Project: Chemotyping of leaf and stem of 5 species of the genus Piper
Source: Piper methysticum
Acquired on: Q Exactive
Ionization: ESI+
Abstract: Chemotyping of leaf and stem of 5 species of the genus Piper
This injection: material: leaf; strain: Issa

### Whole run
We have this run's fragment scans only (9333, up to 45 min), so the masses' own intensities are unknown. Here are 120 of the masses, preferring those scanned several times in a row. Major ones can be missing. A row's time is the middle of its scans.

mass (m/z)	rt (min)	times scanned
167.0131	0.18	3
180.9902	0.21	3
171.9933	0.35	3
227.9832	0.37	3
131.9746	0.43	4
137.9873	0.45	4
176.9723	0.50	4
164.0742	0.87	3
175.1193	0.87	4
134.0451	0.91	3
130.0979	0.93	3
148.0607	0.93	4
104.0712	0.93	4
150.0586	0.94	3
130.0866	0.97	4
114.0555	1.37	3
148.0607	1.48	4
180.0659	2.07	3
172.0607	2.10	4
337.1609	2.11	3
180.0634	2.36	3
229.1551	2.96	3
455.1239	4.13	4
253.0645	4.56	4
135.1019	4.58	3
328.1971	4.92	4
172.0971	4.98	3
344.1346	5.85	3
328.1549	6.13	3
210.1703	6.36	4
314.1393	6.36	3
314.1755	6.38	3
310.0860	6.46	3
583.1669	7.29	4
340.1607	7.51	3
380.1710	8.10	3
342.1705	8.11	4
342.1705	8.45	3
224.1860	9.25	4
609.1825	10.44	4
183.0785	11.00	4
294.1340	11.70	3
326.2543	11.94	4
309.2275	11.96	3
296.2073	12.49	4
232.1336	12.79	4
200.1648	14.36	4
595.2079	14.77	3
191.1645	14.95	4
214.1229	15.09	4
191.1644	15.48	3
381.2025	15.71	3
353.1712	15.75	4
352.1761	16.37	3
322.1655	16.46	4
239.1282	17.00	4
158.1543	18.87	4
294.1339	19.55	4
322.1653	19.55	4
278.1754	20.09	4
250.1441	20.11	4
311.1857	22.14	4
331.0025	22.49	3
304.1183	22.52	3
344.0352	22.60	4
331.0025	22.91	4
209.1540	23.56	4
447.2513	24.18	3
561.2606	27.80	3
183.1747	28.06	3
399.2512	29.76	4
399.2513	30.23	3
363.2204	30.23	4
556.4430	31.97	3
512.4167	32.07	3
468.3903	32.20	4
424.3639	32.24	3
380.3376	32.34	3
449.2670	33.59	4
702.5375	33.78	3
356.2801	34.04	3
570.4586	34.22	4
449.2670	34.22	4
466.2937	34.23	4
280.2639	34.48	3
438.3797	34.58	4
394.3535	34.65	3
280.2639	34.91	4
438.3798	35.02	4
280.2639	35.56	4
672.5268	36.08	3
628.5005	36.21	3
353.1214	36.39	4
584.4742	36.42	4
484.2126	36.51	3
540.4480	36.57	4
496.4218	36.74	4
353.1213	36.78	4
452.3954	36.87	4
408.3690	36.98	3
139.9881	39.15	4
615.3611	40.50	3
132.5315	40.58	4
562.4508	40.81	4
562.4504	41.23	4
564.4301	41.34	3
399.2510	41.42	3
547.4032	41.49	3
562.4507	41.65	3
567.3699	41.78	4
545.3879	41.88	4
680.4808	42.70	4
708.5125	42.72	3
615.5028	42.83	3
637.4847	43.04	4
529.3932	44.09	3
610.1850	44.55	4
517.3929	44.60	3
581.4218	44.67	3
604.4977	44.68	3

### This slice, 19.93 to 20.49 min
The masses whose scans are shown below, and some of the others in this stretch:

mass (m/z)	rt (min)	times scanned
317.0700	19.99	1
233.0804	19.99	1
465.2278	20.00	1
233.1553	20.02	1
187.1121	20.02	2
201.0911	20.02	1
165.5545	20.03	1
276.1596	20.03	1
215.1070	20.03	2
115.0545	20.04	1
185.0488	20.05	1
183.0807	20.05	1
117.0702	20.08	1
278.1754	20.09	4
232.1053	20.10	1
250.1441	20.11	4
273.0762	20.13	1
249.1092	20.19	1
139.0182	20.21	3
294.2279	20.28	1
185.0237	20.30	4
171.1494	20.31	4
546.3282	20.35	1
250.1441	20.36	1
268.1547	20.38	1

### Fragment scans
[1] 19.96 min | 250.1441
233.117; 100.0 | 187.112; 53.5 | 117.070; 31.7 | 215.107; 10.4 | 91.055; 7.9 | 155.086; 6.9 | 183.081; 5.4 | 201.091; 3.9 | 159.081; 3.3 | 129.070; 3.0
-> The ion is C14H20NO3+. (p = 1.00).
Assigned peaks:
233.117 = C14H17O3+ loss of NH3
215.107 = C14H15O2+ loss of H2O + NH3
187.112 = C13H15O+ loss of CH5NO2
183.081 = C13H11O+
155.086 = C12H11+
117.070 = C9H9+
91.055 = C7H7+

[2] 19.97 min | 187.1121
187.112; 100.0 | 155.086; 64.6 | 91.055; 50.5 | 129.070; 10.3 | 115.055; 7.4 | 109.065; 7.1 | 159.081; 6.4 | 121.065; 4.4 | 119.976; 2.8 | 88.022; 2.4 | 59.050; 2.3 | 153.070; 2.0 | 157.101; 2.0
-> The ion is C13H15O+. May be an in-source fragment. (p = 0.99).
Assigned peaks:
187.112 = precursor
159.081 = C11H11O+ loss of C2H4
155.086 = C12H11+ loss of CH4O
129.070 = C10H9+ loss of C3H6O
121.065 = C8H9O+ loss of C5H6
115.055 = C9H7+ loss of C4H8O
109.065 = C7H9O+ loss of C6H6
91.055 = C7H7+ loss of C6H8O

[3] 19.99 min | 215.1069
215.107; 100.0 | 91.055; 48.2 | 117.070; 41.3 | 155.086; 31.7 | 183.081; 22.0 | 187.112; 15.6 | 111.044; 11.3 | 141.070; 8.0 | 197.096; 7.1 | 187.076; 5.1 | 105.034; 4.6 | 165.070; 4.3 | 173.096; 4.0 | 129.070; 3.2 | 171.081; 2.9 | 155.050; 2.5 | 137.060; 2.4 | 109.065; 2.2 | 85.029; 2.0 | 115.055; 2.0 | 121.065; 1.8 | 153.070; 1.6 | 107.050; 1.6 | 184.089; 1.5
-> The ion is C14H15O2+. (p = 1.00).
Assigned peaks:
215.107 = precursor
197.096 = C14H13O+ loss of H2O
187.112 = C13H15O+ loss of CO
187.076 = C12H11O2+ loss of C2H4
183.081 = C13H11O+ loss of CH4O
173.096 = C12H13O+ loss of C2H2O
171.081 = C12H11O+ loss of C2H4O
165.070 = C13H9+
155.086 = C12H11+ loss of C2H4O2
155.050 = C11H7O+ loss of C3H8O
141.070 = C11H9+ loss of C3H6O2
137.060 = C8H9O2+ loss of C6H6
129.070 = C10H9+ loss of C4H6O2
117.070 = C9H9+ loss of C5H6O2
115.055 = C9H7+
111.044 = C6H7O2+
109.065 = C7H9O+
105.034 = C7H5O+
91.055 = C7H7+
85.029 = C4H5O2+

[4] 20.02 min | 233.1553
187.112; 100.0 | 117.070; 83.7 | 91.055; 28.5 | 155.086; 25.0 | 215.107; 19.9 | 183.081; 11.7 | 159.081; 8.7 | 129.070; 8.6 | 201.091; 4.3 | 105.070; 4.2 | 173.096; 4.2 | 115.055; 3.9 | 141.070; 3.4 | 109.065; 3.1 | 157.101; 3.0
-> Fragments with one fitting formula: 129.070 C10H9+, 117.070 C9H9+, 91.055 C7H7+. No formula scored well. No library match.

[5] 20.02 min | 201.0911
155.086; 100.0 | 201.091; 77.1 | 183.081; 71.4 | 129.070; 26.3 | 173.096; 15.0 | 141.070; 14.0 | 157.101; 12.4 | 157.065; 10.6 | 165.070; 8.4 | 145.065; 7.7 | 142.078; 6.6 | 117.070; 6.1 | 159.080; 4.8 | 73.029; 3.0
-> The ion is C13H13O2+. (p = 0.99).
Assigned peaks:
201.091 = precursor
183.081 = C13H11O+ loss of H2O
173.096 = C12H13O+ loss of CO
165.070 = C13H9+ loss of 2 H2O
159.080 = C11H11O+ loss of C2H2O
157.101 = C12H13+ loss of CO2
157.065 = C11H9O+ loss of C2H4O
155.086 = C12H11+ loss of CH2O2
145.065 = C10H9O+ loss of C3H4O
141.070 = C11H9+ loss of C2H4O2
129.070 = C10H9+ loss of C3H4O2
117.070 = C9H9+ loss of C4H4O2

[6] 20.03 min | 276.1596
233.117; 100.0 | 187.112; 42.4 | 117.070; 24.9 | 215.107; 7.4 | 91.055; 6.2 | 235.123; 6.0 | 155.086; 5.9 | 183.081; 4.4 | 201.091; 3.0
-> The ion is C16H22NO3+. (p = 0.97).
Assigned peaks:
233.117 = C14H17O3+ loss of C2H5N
215.107 = C14H15O2+ loss of C2H7NO
187.112 = C13H15O+ loss of C3H7NO2
183.081 = C13H11O+
155.086 = C12H11+
117.070 = C9H9+
91.055 = C7H7+

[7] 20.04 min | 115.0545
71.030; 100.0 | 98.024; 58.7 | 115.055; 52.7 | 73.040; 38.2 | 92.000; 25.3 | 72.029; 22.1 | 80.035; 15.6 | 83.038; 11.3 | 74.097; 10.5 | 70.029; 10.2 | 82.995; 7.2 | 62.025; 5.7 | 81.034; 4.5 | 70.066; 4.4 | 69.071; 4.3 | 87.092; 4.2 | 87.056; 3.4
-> Best ion formula, uncertain: C9H7+. May be an in-source fragment. Much of the strong signal is not assigned to this ion.

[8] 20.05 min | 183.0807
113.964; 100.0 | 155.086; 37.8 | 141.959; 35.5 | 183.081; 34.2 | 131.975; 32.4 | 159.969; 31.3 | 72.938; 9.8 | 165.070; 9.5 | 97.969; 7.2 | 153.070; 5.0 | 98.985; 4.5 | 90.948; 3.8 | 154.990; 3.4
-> The ion is C13H11O+. This ion alone may not settle the call. Much of the strong signal is not assigned to this ion.

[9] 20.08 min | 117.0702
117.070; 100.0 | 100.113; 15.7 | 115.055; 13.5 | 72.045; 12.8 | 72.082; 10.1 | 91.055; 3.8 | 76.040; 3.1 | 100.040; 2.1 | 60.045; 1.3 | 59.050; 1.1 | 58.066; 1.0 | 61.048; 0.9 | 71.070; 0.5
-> The ion is C9H9+. May be an in-source fragment.

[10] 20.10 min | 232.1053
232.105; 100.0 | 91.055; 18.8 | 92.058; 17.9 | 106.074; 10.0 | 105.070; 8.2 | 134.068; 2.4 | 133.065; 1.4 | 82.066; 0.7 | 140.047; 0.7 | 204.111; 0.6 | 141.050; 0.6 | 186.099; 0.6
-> The ion is C14H15O3+. What was isolated is the M+1 isotope of that ion.

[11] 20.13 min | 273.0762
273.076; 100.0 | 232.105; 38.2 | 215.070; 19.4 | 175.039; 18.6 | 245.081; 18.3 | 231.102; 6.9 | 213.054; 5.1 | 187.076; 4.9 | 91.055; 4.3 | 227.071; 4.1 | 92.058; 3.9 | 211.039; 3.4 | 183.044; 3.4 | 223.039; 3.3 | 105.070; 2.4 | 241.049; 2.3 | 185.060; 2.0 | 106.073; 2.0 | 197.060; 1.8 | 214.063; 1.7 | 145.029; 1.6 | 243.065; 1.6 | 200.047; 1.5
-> The ion is C15H13O5+. (p = 1.00).
Assigned peaks:
273.076 = precursor
245.081 = C14H13O4+ loss of CO
243.065 = C14H11O4+ loss of CH2O
241.049 = C14H9O4+ loss of CH4O
227.071 = C14H11O3+ loss of CH2O2
215.070 = C13H11O3+ loss of C2H2O2
213.054 = C13H9O3+ loss of C2H4O2
211.039 = C13H7O3+ loss of C2H6O2
197.060 = C13H9O2+ loss of C2H4O3
187.076 = C12H11O2+ loss of C3H2O3
185.060 = C12H9O2+ loss of C3H4O3
183.044 = C12H7O2+ loss of C3H6O3
175.039 = C10H7O3+ loss of C5H6O2
145.029 = C9H5O2+
105.070 = C8H9+
91.055 = C7H7+

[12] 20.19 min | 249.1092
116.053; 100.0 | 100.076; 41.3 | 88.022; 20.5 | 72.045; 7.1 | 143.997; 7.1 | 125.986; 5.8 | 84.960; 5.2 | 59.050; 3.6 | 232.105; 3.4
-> C10H21N2OS2+; most likely C10H20N2OS2 as [M+H]+. No structure assigned. (p = 0.97).
Assigned peaks:
116.053 = C5H10NS+
100.076 = C5H10NO+
88.022 = C3H6NS+
72.045 = C3H6NO+
Possible structures for C10H20N2OS2 [M+H]+ (probability):
CCN(CC)C(=O)SC(=S)N(CC)CC (in silico), p=0.21
other, p=0.79

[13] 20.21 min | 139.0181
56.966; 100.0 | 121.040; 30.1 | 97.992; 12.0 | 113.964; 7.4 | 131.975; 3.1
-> Probably not a sample metabolite as such: calcium adduct ion, CaC4H7N2O+. (p = 0.92)

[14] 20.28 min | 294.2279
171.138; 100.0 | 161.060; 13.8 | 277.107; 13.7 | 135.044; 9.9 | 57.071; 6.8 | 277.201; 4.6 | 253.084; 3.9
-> Formula candidates: C14H32NO5+, score 0.49. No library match.

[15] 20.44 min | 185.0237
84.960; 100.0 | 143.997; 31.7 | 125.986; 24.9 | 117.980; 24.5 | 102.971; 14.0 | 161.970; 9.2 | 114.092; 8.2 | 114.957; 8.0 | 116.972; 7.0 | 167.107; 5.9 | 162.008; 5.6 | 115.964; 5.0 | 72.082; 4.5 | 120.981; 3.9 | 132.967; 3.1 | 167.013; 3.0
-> Likely inorganic or metal-containing ion. (p = 0.80)

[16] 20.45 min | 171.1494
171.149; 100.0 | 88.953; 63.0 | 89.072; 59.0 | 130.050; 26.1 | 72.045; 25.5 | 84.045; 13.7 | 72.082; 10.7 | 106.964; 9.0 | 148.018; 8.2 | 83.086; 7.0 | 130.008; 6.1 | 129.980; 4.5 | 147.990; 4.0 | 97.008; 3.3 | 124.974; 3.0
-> The ion is C9H19N2O+. (p = 0.95).
Assigned peaks:
171.149 = precursor
89.072 = C3H9N2O+ loss of C6H10
84.045 = C4H6NO+ loss of C5H13N
83.086 = C6H11+ loss of C3H8N2O
72.082 = C4H10N+ loss of C5H9NO
72.045 = C3H6NO+ loss of C6H13N

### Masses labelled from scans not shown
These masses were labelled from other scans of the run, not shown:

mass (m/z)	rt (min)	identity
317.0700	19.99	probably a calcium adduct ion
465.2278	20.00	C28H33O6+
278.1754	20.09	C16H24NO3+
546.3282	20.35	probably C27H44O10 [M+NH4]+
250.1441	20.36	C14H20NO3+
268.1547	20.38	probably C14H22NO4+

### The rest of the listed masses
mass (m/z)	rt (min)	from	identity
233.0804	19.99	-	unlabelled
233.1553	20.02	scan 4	unlabelled
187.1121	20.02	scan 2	C13H15O+
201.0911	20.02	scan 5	C13H13O2+
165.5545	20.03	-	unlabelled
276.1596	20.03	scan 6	C16H22NO3+
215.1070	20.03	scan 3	C14H15O2+
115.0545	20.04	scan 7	tentatively C9H7+ (the spectrum may be mixed)
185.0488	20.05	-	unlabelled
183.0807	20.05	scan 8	probably C13H11O+ (the spectrum may be mixed)
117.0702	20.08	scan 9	probably C9H9+
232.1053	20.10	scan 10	perhaps an isotope peak of C14H15O3+
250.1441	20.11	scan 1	C14H20NO3+
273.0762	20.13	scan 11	C15H13O5+
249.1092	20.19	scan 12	probably C10H20N2OS2 [M+H]+
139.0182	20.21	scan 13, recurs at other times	probably a calcium adduct ion (perhaps background, or a peak's tail)
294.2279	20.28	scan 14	unlabelled
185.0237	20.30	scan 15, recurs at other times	probably an inorganic or metal-containing ion (perhaps background, or a peak's tail)
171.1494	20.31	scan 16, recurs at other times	C9H19N2O+ (perhaps background, or a peak's tail)